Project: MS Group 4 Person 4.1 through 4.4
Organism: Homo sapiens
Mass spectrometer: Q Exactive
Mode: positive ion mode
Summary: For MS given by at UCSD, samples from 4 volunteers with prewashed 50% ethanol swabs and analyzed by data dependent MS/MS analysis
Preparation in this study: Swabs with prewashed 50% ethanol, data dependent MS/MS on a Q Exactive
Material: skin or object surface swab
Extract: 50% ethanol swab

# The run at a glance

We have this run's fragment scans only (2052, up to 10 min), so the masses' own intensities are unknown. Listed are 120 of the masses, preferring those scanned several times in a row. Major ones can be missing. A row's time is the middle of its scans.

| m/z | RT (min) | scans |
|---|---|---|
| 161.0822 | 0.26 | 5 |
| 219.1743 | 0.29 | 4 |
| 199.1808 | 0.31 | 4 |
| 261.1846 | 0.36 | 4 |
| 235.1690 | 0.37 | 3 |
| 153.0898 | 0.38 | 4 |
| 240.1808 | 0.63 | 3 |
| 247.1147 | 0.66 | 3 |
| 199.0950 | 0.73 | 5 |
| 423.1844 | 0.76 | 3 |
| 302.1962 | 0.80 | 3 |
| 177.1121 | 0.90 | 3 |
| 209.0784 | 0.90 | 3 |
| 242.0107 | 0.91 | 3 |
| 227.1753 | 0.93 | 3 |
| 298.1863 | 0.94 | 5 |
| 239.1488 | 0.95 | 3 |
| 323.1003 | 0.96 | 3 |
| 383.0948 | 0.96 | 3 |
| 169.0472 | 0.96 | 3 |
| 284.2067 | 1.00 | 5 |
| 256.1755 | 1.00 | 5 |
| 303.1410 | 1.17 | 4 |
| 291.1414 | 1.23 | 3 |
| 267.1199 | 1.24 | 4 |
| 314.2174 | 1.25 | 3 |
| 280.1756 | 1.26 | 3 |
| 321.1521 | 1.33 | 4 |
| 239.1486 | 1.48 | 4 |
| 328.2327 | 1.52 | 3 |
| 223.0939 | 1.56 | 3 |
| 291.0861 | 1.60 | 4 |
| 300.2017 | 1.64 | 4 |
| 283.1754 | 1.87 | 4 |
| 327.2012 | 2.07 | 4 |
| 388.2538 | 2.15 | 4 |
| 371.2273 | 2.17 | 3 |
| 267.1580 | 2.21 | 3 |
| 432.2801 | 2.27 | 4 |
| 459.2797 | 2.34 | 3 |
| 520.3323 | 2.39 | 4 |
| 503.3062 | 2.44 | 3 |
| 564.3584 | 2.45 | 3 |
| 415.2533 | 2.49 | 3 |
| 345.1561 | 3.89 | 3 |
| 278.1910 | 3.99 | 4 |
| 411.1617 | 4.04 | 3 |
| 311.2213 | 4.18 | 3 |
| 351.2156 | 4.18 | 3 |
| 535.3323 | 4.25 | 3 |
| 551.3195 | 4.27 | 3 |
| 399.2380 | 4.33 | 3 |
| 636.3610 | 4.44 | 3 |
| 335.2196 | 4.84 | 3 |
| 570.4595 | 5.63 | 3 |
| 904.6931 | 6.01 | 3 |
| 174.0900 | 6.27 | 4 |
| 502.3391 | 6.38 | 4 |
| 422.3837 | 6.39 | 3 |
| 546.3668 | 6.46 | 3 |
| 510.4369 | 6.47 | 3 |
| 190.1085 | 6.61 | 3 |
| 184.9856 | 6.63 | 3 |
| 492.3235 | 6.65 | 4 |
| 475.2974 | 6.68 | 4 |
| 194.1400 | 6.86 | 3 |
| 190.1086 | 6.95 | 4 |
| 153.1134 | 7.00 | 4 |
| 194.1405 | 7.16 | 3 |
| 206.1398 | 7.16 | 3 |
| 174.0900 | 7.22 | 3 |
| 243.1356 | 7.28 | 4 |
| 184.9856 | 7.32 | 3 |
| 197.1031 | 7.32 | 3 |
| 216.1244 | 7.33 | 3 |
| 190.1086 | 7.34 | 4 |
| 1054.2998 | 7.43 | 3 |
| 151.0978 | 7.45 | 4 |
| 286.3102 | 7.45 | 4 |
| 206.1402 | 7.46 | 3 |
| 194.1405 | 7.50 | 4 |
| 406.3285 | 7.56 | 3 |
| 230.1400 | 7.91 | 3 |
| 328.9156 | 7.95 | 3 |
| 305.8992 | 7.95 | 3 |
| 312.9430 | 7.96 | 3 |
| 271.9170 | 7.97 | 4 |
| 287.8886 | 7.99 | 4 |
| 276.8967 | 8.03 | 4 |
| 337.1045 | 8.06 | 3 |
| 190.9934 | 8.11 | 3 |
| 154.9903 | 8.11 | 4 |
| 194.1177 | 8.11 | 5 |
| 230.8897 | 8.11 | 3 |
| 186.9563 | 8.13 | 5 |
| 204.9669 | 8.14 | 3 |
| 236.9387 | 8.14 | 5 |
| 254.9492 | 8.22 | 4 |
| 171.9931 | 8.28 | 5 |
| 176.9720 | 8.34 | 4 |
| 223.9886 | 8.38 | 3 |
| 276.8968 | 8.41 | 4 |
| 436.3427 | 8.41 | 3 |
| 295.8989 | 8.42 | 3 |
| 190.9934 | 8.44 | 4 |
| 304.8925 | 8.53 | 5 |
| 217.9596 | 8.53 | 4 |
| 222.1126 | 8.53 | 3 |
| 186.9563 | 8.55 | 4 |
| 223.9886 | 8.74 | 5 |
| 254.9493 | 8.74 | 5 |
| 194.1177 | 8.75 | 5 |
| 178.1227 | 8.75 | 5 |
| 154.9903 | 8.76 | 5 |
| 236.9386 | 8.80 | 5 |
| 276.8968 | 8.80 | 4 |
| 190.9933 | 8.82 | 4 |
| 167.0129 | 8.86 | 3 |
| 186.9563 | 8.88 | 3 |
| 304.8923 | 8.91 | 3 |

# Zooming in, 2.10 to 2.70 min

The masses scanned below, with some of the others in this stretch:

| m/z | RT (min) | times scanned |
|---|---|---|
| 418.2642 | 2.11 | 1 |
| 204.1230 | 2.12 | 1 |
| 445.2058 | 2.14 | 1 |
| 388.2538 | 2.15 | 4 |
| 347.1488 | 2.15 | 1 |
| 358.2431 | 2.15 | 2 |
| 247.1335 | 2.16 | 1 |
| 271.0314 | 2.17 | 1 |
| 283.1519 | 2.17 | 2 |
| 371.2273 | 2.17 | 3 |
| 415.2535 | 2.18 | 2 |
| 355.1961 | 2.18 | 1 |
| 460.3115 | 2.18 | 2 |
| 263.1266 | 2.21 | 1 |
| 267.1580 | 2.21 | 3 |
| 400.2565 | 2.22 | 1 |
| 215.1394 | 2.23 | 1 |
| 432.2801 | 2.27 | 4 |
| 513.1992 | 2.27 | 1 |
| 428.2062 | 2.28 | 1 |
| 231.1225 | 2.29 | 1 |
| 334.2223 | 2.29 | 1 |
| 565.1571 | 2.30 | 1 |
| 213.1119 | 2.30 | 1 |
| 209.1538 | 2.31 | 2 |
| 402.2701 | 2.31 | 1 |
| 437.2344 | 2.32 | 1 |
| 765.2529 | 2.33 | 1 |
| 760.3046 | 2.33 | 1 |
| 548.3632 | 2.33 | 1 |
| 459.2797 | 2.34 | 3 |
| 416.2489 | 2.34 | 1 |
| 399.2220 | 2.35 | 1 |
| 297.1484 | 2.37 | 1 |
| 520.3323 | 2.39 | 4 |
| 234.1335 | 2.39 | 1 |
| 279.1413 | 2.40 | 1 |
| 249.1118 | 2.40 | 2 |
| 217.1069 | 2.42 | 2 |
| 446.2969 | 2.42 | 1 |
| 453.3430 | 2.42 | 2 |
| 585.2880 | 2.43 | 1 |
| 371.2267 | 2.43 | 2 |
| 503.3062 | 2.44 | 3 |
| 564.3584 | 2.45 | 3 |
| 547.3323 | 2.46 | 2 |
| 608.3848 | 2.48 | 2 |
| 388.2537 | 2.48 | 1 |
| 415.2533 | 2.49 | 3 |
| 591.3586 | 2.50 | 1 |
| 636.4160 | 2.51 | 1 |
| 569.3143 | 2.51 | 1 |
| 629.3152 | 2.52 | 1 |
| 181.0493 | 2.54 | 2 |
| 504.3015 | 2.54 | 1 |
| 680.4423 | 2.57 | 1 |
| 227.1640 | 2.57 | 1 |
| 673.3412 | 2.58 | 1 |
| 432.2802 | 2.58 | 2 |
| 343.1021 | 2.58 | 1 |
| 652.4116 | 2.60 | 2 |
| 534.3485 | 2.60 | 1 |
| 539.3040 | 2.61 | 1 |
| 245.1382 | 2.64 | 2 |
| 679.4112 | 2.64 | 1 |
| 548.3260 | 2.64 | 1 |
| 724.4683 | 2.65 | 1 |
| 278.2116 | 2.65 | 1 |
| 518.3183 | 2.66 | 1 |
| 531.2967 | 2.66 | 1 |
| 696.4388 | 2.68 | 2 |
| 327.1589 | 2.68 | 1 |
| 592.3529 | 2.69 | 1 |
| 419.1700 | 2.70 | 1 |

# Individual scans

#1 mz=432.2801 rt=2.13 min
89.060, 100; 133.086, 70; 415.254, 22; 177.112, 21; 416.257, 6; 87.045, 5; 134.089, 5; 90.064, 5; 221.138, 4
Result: Likely Nonaethylene glycol, OCCOCCOCCOCCOCCOCCOCCOCCOCCO (C18H38O10, [M+NH4]+). Estimated probability 0.88.
Ranked candidates for C18H38O10 [M+NH4]+:
Nonaethylene glycol, OCCOCCOCCOCCOCCOCCOCCOCCOCCO: 88%
none of these: 12%
Annotated peaks:
87.045 C4H7O2+
89.060 C4H9O2+
221.138 C10H21O5+
415.254 C18H39O10+ loss of NH3

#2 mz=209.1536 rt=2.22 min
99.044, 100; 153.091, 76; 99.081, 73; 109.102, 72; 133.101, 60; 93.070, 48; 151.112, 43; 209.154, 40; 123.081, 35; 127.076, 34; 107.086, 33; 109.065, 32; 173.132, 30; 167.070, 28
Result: Precursor ion composition C13H21O2+; no structure assigned.
Annotated peaks:
93.070 C7H9+
99.044 C5H7O2+
99.081 C6H11O+
107.086 C8H11+
109.065 C7H9O+
109.102 C8H13+
123.081 C8H11O+ loss of C5H10O
127.076 C7H11O2+ loss of C6H10
151.112 C10H15O+ loss of C3H6O
153.091 C9H13O2+ loss of C4H8
173.132 C13H17+ loss of 2 H2O
209.154 C13H21O2+ precursor

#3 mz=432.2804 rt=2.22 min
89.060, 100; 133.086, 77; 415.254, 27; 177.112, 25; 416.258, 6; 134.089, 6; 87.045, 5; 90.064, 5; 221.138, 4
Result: Likely Nonaethylene glycol, OCCOCCOCCOCCOCCOCCOCCOCCOCCO (C18H38O10, [M+NH4]+). Estimated probability 0.88. Class: Organooxygen compounds.
Ranked candidates for C18H38O10 [M+NH4]+:
Nonaethylene glycol, OCCOCCOCCOCCOCCOCCOCCOCCOCCO: 88%
none of these: 12%
Annotated peaks:
87.045 C4H7O2+
89.060 C4H9O2+
221.138 C10H21O5+
415.254 C18H39O10+ loss of NH3

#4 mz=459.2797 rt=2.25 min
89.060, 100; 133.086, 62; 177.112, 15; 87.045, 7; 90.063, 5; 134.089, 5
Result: Tentative: decaethylene glycol (C20H42O11, [M+H]+), OCCOCCOCCOCCOCCOCCOCCOCCOCCOCCO, or a close isomer.
Annotated peaks:
87.045 C4H7O2+
89.060 C4H9O2+

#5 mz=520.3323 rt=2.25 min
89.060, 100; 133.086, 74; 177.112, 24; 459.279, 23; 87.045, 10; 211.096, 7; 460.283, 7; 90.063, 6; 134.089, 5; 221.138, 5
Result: C22H46O12, [M+NH4]+: undecaethylene glycol or an isomer (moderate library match). C(O)COCCOCCOCCOCCOCCOCCOCCOCCOCCOCCO.
Annotated peaks:
87.045 C4H7O2+
89.060 C4H9O2+
221.138 C10H21O5+

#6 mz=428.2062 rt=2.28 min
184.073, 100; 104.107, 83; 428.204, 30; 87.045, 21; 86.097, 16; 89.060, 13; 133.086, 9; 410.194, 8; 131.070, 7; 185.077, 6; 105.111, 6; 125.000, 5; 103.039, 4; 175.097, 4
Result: Lipid LPC 9:1;O2 (C17H34NO9P, [M+H]+); chains and positions are not fixed. Estimated probability 0.91.
Annotated peaks:
86.097 C5H12N+
87.045 C4H7O2+
89.060 C4H9O2+
103.039 C4H7O3+
104.107 C5H14NO+
125.000 C2H6O4P+
131.070 C6H11O3+
184.073 C5H15NO4P+
410.194 C17H33NO8P+ loss of H2O
428.204 C17H35NO9P+ precursor

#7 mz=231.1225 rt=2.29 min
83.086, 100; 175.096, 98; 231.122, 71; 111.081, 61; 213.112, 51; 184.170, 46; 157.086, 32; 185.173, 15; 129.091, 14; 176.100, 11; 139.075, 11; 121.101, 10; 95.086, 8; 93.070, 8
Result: Likely formula C11H18O5 ([M+H]+, ion C11H19O5+). Estimated probability 0.81.
Ranked candidates for C11H18O5 [M+H]+:
8-(oxiran-2-ylmethoxy)-8-oxooctanoic acid, O=C(O)CCCCCCC(=O)OCC1CO1: 23%
none of these: 77%
Annotated peaks:
83.086 C6H11+
93.070 C7H9+
95.086 C7H11+
111.081 C7H11O+
121.101 C9H13+
129.091 C7H13O2+
139.075 C8H11O2+ loss of C3H8O3
157.086 C8H13O3+ loss of C3H6O2
175.096 C8H15O4+ loss of C3H4O
213.112 C11H17O4+ loss of H2O
231.122 C11H19O5+ precursor

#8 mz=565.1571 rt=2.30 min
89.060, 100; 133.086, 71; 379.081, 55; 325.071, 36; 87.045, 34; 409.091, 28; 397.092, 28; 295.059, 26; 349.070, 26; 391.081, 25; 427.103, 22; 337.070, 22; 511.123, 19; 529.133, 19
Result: Isoschaftoside, O=c1cc(-c2ccc(O)cc2)oc2c(C3OC(CO)C(O)C(O)C3O)c(O)c(C3OCC(O)C(O)C3O)c(O)c12 or a close isomer (C26H28O14, [M+H]+). Estimated probability 0.95.
Annotated peaks:
87.045 C4H7O2+
89.060 C4H9O2+
295.059 C17H11O5+
325.071 C18H13O6+
337.070 C19H13O6+
397.092 C21H17O8+
427.103 C22H19O9+
511.123 C26H23O11+ loss of 3 H2O
529.133 C26H25O12+ loss of 2 H2O

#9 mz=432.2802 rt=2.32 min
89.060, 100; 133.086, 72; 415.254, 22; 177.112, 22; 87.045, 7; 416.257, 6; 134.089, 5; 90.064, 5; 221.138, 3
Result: Likely Nonaethylene glycol, OCCOCCOCCOCCOCCOCCOCCOCCOCCO (C18H38O10, [M+NH4]+). Estimated probability 0.88.
Ranked candidates for C18H38O10 [M+NH4]+:
Nonaethylene glycol, OCCOCCOCCOCCOCCOCCOCCOCCOCCO: 88%
none of these: 12%
Annotated peaks:
87.045 C4H7O2+
89.060 C4H9O2+
415.254 C18H39O10+ loss of NH3

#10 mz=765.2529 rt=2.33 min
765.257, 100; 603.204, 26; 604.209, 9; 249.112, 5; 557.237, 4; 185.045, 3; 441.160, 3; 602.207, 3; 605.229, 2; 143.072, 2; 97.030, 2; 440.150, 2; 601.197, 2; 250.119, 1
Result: Eleutheroside E, COc1cc(C2OCC3C(c4cc(OC)c(OC5OC(CO)C(O)C(O)C5O)c(OC)c4)OCC23)cc(OC)c1OC1OC(CO)C(O)C(O)C1O or a close isomer (C34H46O18, [M+Na]+). Estimated probability 0.97. Class: Lignan glycosides.
Ranked candidates for C34H46O18 [M+Na]+:
Eleutheroside E, COc1cc(C2OCC3C(c4cc(OC)c(OC5OC(CO)C(O)C(O)C5O)c(OC)c4)OCC23)cc(OC)c1OC1OC(CO)C(O)C(O)C1O: 46%
none of these: 54%
Annotated peaks:
185.045 C8H9O5+
249.112 C14H17O4+
603.204 C28H36NaO13+
765.257 C34H46NaO18+ precursor

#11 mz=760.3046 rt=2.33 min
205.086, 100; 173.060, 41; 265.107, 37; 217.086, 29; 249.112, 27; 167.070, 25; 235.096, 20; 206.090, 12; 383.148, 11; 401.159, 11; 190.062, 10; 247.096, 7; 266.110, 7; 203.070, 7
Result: [M+NH4]+, C34H46O18, COc1cc(C2OCC3C(c4cc(OC)c(OC5OC(CO)C(O)C(O)C5O)c(OC)c4)OCC23)cc(OC)c1OC1OC(CO)C(O)C(O)C1O, Eleutheroside E [level 2] Stereochemistry is not determined.
Annotated peaks:
167.070 C9H11O3+
173.060 C11H9O2+
190.062 C11H10O3+•
203.070 C12H11O3+
205.086 C12H13O3+
217.086 C13H13O3+
235.096 C13H15O4+
247.096 C14H15O4+
265.107 C14H17O5+
383.148 C22H23O6+
401.159 C22H25O7+

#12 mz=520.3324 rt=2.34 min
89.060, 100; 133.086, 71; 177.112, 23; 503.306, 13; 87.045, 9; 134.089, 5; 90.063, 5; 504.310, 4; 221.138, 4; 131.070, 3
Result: [M+NH4]+ of undecaethylene glycol (C22H46O12); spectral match. OCCOCCOCCOCCOCCOCCOCCOCCOCCOCCOCCO A positional isomer or stereoisomer could give the same spectrum.
Annotated peaks:
87.045 C4H7O2+
89.060 C4H9O2+
131.070 C6H11O3+
221.138 C10H21O5+
503.306 C22H47O12+ loss of NH3

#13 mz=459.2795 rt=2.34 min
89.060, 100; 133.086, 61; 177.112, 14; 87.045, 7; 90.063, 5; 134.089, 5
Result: C20H42O11, [M+H]+: decaethylene glycol or an isomer (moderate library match). OCCOCCOCCOCCOCCOCCOCCOCCOCCOCCO.
Annotated peaks:
87.045 C4H7O2+
89.060 C4H9O2+

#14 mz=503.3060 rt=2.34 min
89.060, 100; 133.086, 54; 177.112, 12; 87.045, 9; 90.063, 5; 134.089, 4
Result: Comes out with scan 12, and together they fit one molecule, C22H46O12, as [M+NH4]+ there and [M+H]+ here. undecaethylene glycol, C22H46O12, [M+H]+, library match (level 2). SMILES OCCOCCOCCOCCOCCOCCOCCOCCOCCOCCOCCO.
Annotated peaks:
87.045 C4H7O2+
89.060 C4H9O2+

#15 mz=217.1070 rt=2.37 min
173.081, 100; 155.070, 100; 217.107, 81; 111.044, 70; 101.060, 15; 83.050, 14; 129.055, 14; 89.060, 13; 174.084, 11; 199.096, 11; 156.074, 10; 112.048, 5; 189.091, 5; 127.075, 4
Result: Ion formula C10H17O5+; adduct and structure open. Estimated probability 0.99.
Annotated peaks:
83.050 C5H7O+
89.060 C4H9O2+
101.060 C5H9O2+
111.044 C6H7O2+
127.075 C7H11O2+ loss of C3H6O3
129.055 C6H9O3+ loss of C4H8O2
155.070 C8H11O3+ loss of C2H6O2
173.081 C8H13O4+ loss of C2H4O
199.096 C10H15O4+ loss of H2O
217.107 C10H17O5+ precursor

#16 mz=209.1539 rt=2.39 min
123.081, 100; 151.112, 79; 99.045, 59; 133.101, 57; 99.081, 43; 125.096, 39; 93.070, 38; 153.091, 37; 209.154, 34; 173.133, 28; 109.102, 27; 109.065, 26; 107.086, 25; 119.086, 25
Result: Ion formula C13H21O2+; adduct and structure open. Estimated probability 1.00.
Annotated peaks:
93.070 C7H9+
99.045 C5H7O2+
99.081 C6H11O+
107.086 C8H11+
109.065 C7H9O+
109.102 C8H13+
119.086 C9H11+ loss of C4H10O2
123.081 C8H11O+ loss of C5H10O
125.096 C8H13O+ loss of C5H8O
151.112 C10H15O+ loss of C3H6O
153.091 C9H13O2+ loss of C4H8
173.133 C13H17+ loss of 2 H2O
209.154 C13H21O2+ precursor

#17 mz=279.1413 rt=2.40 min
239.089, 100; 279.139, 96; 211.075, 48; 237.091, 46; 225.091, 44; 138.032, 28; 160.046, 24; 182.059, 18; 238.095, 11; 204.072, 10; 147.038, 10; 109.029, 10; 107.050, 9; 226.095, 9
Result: Not annotated.

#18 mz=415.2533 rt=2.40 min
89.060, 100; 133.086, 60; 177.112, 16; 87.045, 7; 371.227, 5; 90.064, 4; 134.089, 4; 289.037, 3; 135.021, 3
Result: C18H38O10, [M+H]+: Nonaethylene glycol or an isomer (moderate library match). C(COCCOCCO)OCCOCCOCCOCCOCCOCCO.
Annotated peaks:
87.045 C4H7O2+
89.060 C4H9O2+
371.227 C16H35O9+ loss of C2H4O

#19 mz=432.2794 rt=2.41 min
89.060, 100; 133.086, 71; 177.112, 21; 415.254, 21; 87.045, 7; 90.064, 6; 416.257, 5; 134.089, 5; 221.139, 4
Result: Likely Nonaethylene glycol, OCCOCCOCCOCCOCCOCCOCCOCCOCCO (C18H38O10, [M+NH4]+). Estimated probability 0.87.
Ranked candidates for C18H38O10 [M+NH4]+:
Nonaethylene glycol, OCCOCCOCCOCCOCCOCCOCCOCCOCCO: 87%
none of these: 13%
Annotated peaks:
87.045 C4H7O2+
89.060 C4H9O2+
415.254 C18H39O10+ loss of NH3

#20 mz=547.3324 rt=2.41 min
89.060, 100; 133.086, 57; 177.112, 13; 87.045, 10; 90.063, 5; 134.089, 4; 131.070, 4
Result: Likely dodecaethylene glycol, OCCOCCOCCOCCOCCOCCOCCOCCOCCOCCOCCOCCO (C24H50O13, [M+H]+). Estimated probability 0.84. Class: Organooxygen compounds.
Ranked candidates for C24H50O13 [M+H]+:
dodecaethylene glycol, OCCOCCOCCOCCOCCOCCOCCOCCOCCOCCOCCOCCO: 84%
none of these: 16%
Annotated peaks:
87.045 C4H7O2+
89.060 C4H9O2+

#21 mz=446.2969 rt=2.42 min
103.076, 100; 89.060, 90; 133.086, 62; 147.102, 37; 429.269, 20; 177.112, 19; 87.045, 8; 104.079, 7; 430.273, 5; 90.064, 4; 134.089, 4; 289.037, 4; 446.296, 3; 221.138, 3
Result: Likely nonaethylene glycol monomethyl ether, COCCOCCOCCOCCOCCOCCOCCOCCOCCO (C19H40O10, [M+NH4]+). Estimated probability 0.73.
Ranked candidates for C19H40O10 [M+NH4]+:
nonaethylene glycol monomethyl ether, COCCOCCOCCOCCOCCOCCOCCOCCOCCO: 73%
none of these: 27%
Annotated peaks:
87.045 C4H7O2+
89.060 C4H9O2+
103.076 C5H11O2+
147.102 C7H15O3+
429.269 C19H41O10+ loss of NH3
446.296 C19H44NO10+ precursor

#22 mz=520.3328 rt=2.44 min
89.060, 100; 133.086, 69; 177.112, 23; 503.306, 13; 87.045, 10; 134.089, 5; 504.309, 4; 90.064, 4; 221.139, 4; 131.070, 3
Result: undecaethylene glycol, C22H46O12, [M+NH4]+, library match (level 2). SMILES O(CCOCCO)CCOCCOCCOCCOCCOCCOCCOCCOCCO.
Annotated peaks:
87.045 C4H7O2+
89.060 C4H9O2+
131.070 C6H11O3+
221.139 C10H21O5+
503.306 C22H47O12+ loss of NH3

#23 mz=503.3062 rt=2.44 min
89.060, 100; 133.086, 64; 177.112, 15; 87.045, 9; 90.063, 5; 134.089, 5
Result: Appears at about the same time as scan 12, and together they fit one molecule, C22H46O12, as [M+NH4]+ there and [M+H]+ here. [M+H]+ of undecaethylene glycol (C22H46O12); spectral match. OCCOCCOCCOCCOCCOCCOCCOCCOCCOCCOCCO.
Annotated peaks:
87.045 C4H7O2+
89.060 C4H9O2+

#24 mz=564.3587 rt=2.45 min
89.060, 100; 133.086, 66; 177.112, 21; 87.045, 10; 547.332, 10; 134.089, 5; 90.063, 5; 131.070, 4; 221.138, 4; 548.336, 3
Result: Elutes with scan 20, and together they fit one molecule, C24H50O13, as [M+H]+ there and [M+NH4]+ here. C24H50O13, seen as [M+NH4]+. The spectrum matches dodecaethylene glycol, OCCOCCOCCOCCOCCOCCOCCOCCOCCOCCOCCOCCO (MSI level 2).
Annotated peaks:
87.045 C4H7O2+
89.060 C4H9O2+
131.070 C6H11O3+
221.138 C10H21O5+
547.332 C24H51O13+ loss of NH3

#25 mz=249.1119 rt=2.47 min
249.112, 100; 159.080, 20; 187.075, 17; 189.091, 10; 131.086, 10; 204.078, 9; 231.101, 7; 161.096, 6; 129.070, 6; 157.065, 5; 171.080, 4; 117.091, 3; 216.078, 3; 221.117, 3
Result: Ion formula C14H17O4+; adduct and structure open. Estimated probability 1.00.
Annotated peaks:
117.091 C6H13O2+
129.070 C10H9+
131.086 C10H11+
157.065 C11H9O+ loss of C3H8O3
159.080 C11H11O+ loss of C3H6O3
161.096 C11H13O+ loss of C3H4O3
171.080 C12H11O+ loss of C2H6O3
187.075 C12H11O2+ loss of C2H6O2
189.091 C12H13O2+ loss of C2H4O2
204.078 C12H12O3+•
216.078 C13H12O3+•
221.117 C13H17O3+ loss of CO
231.101 C14H15O3+ loss of H2O
249.112 C14H17O4+ precursor

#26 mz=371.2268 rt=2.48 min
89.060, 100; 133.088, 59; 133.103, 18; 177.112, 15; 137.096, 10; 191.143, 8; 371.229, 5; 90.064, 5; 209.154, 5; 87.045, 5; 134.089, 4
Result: Likely Octaethylene glycol, OCCOCCOCCOCCOCCOCCOCCOCCO (C16H34O9, [M+H]+). Estimated probability 0.88.
Ranked candidates for C16H34O9 [M+H]+:
Octaethylene glycol, OCCOCCOCCOCCOCCOCCOCCOCCO: 88%
none of these: 12%
Annotated peaks:
87.045 C4H7O2+
89.060 C4H9O2+
137.096 C9H13O+
191.143 C13H19O+
209.154 C13H21O2+
371.229 C16H35O9+ precursor

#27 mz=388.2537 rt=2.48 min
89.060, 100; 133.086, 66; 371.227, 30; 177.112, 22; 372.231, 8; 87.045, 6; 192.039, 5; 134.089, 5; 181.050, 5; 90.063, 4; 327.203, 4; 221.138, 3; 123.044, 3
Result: Comes out with scan 26, and together they fit one molecule, C16H34O9, as [M+H]+ there and [M+NH4]+ here. Likely Octaethylene glycol, OCCOCCOCCOCCOCCOCCOCCOCCO (C16H34O9, [M+NH4]+). Estimated probability 0.89. Class: Organooxygen compounds.
Ranked candidates for C16H34O9 [M+NH4]+:
Octaethylene glycol, OCCOCCOCCOCCOCCOCCOCCOCCO: 89%
none of these: 11%
Annotated peaks:
87.045 C4H7O2+
89.060 C4H9O2+
181.050 C9H9O4+
371.227 C16H35O9+ loss of NH3

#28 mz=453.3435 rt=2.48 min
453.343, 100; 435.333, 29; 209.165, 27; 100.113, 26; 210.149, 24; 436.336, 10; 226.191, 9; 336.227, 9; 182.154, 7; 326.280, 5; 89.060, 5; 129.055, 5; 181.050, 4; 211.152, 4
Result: Ion formula C24H45N4O4+; adduct and structure open. Estimated probability 1.00.
Annotated peaks:
100.113 C6H14N+
129.055 C6H9O3+
181.050 C9H9O4+
182.154 C11H20NO+
209.165 C12H21N2O+
210.149 C12H20NO2+
226.191 C12H24N3O+
326.280 C18H36N3O2+
336.227 C18H30N3O3+
435.333 C24H43N4O3+ loss of H2O
453.343 C24H45N4O4+ precursor

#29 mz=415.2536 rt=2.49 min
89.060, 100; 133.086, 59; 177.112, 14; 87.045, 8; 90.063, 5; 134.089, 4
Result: Formula C18H38O10, ion [M+H]+. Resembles Nonaethylene glycol (OCCOCCOCCOCCOCCOCCOCCOCCOCCO) but not peak for peak; possibly an isomer.
Annotated peaks:
87.045 C4H7O2+
89.060 C4H9O2+

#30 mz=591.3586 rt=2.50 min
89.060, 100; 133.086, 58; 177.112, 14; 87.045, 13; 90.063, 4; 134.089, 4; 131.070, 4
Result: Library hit: HO-PEG13-OH; C26H54O14; [M+H]+; OCCOCCOCCOCCOCCOCCOCCOCCOCCOCCOCCOCCOCCO.
Annotated peaks:
87.045 C4H7O2+
89.060 C4H9O2+
131.070 C6H11O3+

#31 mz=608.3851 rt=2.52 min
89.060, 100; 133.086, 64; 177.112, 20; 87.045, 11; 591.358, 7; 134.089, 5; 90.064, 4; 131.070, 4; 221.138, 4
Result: Elutes with scan 30, and the two masses fit one molecule, C26H54O14, as [M+H]+ there and [M+NH4]+ here. C26H54O14, seen as [M+NH4]+. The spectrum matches HO-PEG13-OH, OCCOCCOCCOCCOCCOCCOCCOCCOCCOCCOCCOCCOCCO (MSI level 2).
Annotated peaks:
87.045 C4H7O2+
89.060 C4H9O2+
221.138 C10H21O5+

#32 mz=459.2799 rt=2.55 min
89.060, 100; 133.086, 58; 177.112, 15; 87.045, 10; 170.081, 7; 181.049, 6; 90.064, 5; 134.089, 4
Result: Likely decaethylene glycol, OCCOCCOCCOCCOCCOCCOCCOCCOCCOCCO (C20H42O11, [M+H]+). Estimated probability 0.90.
Ranked candidates for C20H42O11 [M+H]+:
decaethylene glycol, OCCOCCOCCOCCOCCOCCOCCOCCOCCOCCO: 90%
none of these: 10%
Annotated peaks:
87.045 C4H7O2+
89.060 C4H9O2+
181.049 C9H9O4+

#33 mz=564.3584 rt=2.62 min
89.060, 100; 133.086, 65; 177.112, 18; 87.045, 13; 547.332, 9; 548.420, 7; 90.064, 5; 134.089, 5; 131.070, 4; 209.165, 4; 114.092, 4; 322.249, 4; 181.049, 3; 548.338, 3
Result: This mass peaks at the same time as that of scan 20, and together they fit one molecule, C24H50O13, as [M+H]+ there and [M+NH4]+ here. Formula C24H50O13, ion [M+NH4]+. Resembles dodecaethylene glycol (OCCOCCOCCOCCOCCOCCOCCOCCOCCOCCOCCOCCO) but not peak for peak; possibly an isomer.
Annotated peaks:
87.045 C4H7O2+
89.060 C4H9O2+
131.070 C6H11O3+
547.332 C24H51O13+ loss of NH3

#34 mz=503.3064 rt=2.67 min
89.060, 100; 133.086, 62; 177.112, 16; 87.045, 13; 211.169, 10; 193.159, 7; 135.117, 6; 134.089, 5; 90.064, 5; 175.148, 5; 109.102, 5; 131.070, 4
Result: This mass peaks at the same time as that of scan 12, and the two masses fit one molecule, C22H46O12, as [M+NH4]+ there and [M+H]+ here. C22H46O12, seen as [M+H]+. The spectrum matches undecaethylene glycol, OCCOCCOCCOCCOCCOCCOCCOCCOCCOCCOCCO (MSI level 2).
Annotated peaks:
87.045 C4H7O2+
89.060 C4H9O2+
131.070 C6H11O3+

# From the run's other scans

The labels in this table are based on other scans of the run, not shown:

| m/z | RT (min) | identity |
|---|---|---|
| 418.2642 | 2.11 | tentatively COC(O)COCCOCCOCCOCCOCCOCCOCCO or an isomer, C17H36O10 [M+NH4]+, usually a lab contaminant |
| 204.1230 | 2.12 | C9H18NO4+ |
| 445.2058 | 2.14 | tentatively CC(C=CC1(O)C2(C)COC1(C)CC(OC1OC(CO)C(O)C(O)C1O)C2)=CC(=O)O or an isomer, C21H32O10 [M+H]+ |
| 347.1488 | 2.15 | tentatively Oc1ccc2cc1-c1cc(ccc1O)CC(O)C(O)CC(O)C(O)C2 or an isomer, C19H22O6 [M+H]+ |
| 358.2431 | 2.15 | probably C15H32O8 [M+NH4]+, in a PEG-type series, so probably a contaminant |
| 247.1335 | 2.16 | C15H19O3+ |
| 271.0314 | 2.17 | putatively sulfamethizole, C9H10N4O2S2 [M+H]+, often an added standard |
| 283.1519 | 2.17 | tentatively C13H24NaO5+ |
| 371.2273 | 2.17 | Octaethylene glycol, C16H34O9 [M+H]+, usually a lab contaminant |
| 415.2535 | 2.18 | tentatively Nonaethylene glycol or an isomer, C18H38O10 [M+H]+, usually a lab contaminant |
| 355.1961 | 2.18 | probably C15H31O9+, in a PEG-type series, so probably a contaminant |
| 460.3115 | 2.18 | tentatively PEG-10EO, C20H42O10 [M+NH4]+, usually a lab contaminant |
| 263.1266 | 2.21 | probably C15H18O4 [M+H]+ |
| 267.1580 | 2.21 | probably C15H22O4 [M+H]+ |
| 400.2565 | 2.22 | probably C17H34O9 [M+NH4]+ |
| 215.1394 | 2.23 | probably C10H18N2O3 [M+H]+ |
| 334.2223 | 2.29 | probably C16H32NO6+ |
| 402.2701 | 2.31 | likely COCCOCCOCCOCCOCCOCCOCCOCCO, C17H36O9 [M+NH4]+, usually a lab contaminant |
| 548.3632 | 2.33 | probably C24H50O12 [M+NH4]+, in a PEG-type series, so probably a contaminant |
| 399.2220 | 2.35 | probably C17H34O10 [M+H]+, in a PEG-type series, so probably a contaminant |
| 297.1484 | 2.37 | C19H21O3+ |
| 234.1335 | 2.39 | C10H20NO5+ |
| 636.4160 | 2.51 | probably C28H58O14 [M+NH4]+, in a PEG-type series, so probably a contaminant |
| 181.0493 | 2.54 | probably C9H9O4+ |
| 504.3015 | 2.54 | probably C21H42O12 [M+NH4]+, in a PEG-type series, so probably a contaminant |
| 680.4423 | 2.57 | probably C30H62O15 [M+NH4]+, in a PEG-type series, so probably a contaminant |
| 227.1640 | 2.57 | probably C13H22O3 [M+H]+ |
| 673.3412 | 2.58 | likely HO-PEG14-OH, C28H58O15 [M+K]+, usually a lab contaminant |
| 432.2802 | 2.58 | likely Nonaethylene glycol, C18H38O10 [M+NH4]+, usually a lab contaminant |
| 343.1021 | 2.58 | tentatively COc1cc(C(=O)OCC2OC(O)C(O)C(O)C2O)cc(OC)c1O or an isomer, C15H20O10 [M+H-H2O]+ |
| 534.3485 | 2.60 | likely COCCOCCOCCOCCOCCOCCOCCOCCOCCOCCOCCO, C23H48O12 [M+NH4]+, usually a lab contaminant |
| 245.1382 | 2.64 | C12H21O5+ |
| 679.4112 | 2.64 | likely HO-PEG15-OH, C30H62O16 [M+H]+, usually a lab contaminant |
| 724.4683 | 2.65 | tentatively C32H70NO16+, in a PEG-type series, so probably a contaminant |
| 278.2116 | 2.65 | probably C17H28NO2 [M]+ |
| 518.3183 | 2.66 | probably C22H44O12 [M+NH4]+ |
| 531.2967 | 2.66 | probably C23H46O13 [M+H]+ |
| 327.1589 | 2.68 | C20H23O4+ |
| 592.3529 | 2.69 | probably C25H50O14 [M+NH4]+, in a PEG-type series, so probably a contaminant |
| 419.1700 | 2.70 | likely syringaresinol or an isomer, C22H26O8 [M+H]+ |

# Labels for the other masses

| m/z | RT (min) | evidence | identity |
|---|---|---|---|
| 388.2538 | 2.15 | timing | probably [M+NH4]+ of the molecule that gives 371.2273 (Octaethylene glycol), usually a lab contaminant |
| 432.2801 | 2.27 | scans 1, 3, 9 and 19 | likely Nonaethylene glycol, C18H38O10 [M+NH4]+, usually a lab contaminant |
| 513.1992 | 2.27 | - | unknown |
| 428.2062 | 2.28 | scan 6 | LPC 9:1;O2, C17H34NO9P [M+H]+ |
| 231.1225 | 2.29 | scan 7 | probably C11H18O5 [M+H]+ |
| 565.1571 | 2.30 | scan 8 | Isoschaftoside or an isomer, C26H28O14 [M+H]+ |
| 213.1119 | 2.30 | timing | probably [M+H-H2O]+ of the molecule that gives 231.1225 (C11H18O5) |
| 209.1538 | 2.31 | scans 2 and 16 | C13H21O2+ |
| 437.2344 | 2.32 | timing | probably [M+Na]+ of the molecule that gives 432.2801 (likely Nonaethylene glycol), usually a lab contaminant |
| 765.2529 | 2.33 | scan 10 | Eleutheroside E or an isomer, C34H46O18 [M+Na]+ |
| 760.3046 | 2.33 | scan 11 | putatively Eleutheroside E or an isomer, C34H46O18 [M+NH4]+ |
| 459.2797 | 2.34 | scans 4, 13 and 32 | likely decaethylene glycol, C20H42O11 [M+H]+, usually a lab contaminant |
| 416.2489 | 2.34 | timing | probably [M+NH4]+ of the molecule that gives 399.2220 (C17H34O10), in a PEG-type series, so probably a contaminant |
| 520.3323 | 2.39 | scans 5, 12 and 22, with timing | probably [M+NH4]+ of the molecule that gives 503.3062 (putatively undecaethylene glycol), usually a lab contaminant |
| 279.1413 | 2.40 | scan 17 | unknown |
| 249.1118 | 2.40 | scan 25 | C14H17O4+ |
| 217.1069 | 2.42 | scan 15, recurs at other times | C10H17O5+ (perhaps background, or a peak's tail) |
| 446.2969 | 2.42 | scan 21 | likely nonaethylene glycol monomethyl ether, C19H40O10 [M+NH4]+, usually a lab contaminant |
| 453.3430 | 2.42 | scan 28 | C24H45N4O4+ |
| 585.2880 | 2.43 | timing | probably [M+K]+ of the molecule that gives 547.3323 (likely dodecaethylene glycol), usually a lab contaminant |
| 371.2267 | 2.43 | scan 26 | likely Octaethylene glycol, C16H34O9 [M+H]+, usually a lab contaminant |
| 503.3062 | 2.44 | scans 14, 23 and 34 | putatively undecaethylene glycol, C22H46O12 [M+H]+, usually a lab contaminant |
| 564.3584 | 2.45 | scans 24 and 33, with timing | probably [M+NH4]+ of the molecule that gives 547.3323 (likely dodecaethylene glycol), usually a lab contaminant |
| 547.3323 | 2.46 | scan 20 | likely dodecaethylene glycol, C24H50O13 [M+H]+, usually a lab contaminant |
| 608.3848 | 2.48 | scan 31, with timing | probably [M+NH4]+ of the molecule that gives 591.3586 (putatively HO-PEG13-OH), usually a lab contaminant |
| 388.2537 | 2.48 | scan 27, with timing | probably [M+NH4]+ of the molecule that gives 371.2267 (likely Octaethylene glycol), usually a lab contaminant |
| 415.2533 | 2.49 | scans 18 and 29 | tentatively Nonaethylene glycol or an isomer, C18H38O10 [M+H]+, usually a lab contaminant |
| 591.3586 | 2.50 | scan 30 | putatively HO-PEG13-OH, C26H54O14 [M+H]+, usually a lab contaminant |
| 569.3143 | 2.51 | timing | probably [M+Na]+ of the molecule that gives 547.3323 (likely dodecaethylene glycol), usually a lab contaminant |
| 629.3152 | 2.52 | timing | probably [M+K]+ of the molecule that gives 591.3586 (putatively HO-PEG13-OH), usually a lab contaminant |
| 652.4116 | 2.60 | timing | probably [M+NH4]+ of the molecule that gives 673.3412 (likely HO-PEG14-OH), usually a lab contaminant |
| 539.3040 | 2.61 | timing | probably [M+Na]+ of the molecule that gives 534.3485 (likely COCCOCCOCCOCCOCCOCCOCCOCCOCCOCCOCCO), usually a lab contaminant |
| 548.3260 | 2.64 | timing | probably [M+NH4]+ of the molecule that gives 531.2967 (C23H46O13) |
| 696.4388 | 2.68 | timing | probably [M+NH4]+ of the molecule that gives 679.4112 (likely HO-PEG15-OH), usually a lab contaminant |

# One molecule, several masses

- At 2.17 min, 2 masses probably come from one molecule, Octaethylene glycol (C16H34O9), usually a lab contaminant: 371.2273 [M+H]+ and 388.2538 [M+NH4]+.
- At 2.27 min, 2 masses probably come from one molecule, likely Nonaethylene glycol (C18H38O10), usually a lab contaminant: 432.2801 [M+NH4]+ and 437.2344 [M+Na]+.
- At 2.29 min, 2 masses probably come from one molecule, C11H18O5: 231.1225 [M+H]+ and 213.1119 [M+H-H2O]+.
- At 2.35 min, 2 masses probably come from one molecule, C17H34O10, in a PEG-type series, so probably a contaminant: 399.2220 [M+H]+ and 416.2489 [M+NH4]+.
- At 2.43 min, 2 masses probably come from one molecule, likely Octaethylene glycol (C16H34O9), usually a lab contaminant: 371.2267 [M+H]+ and 388.2537 [M+NH4]+.
- At 2.44 min, 2 masses probably come from one molecule, putatively undecaethylene glycol (C22H46O12), usually a lab contaminant: 503.3062 [M+H]+ and 520.3323 [M+NH4]+.
- At 2.46 min, 4 masses probably come from one molecule, likely dodecaethylene glycol (C24H50O13), usually a lab contaminant: 547.3323 [M+H]+, 569.3143 [M+Na]+, 564.3584 [M+NH4]+ and 585.2880 [M+K]+.
- At 2.50 min, 3 masses probably come from one molecule, putatively HO-PEG13-OH (C26H54O14), usually a lab contaminant: 591.3586 [M+H]+, 608.3848 [M+NH4]+ and 629.3152 [M+K]+.
- At 2.58 min, 2 masses probably come from one molecule, likely HO-PEG14-OH (C28H58O15), usually a lab contaminant: 673.3412 [M+K]+ and 652.4116 [M+NH4]+.
- At 2.60 min, 2 masses probably come from one molecule, likely COCCOCCOCCOCCOCCOCCOCCOCCOCCOCCOCCO (C23H48O12), usually a lab contaminant: 534.3485 [M+NH4]+ and 539.3040 [M+Na]+.
- At 2.64 min, 2 masses probably come from one molecule, likely HO-PEG15-OH (C30H62O16), usually a lab contaminant: 679.4112 [M+H]+ and 696.4388 [M+NH4]+.
- At 2.66 min, 2 masses probably come from one molecule, C23H46O13: 531.2967 [M+H]+ and 548.3260 [M+NH4]+.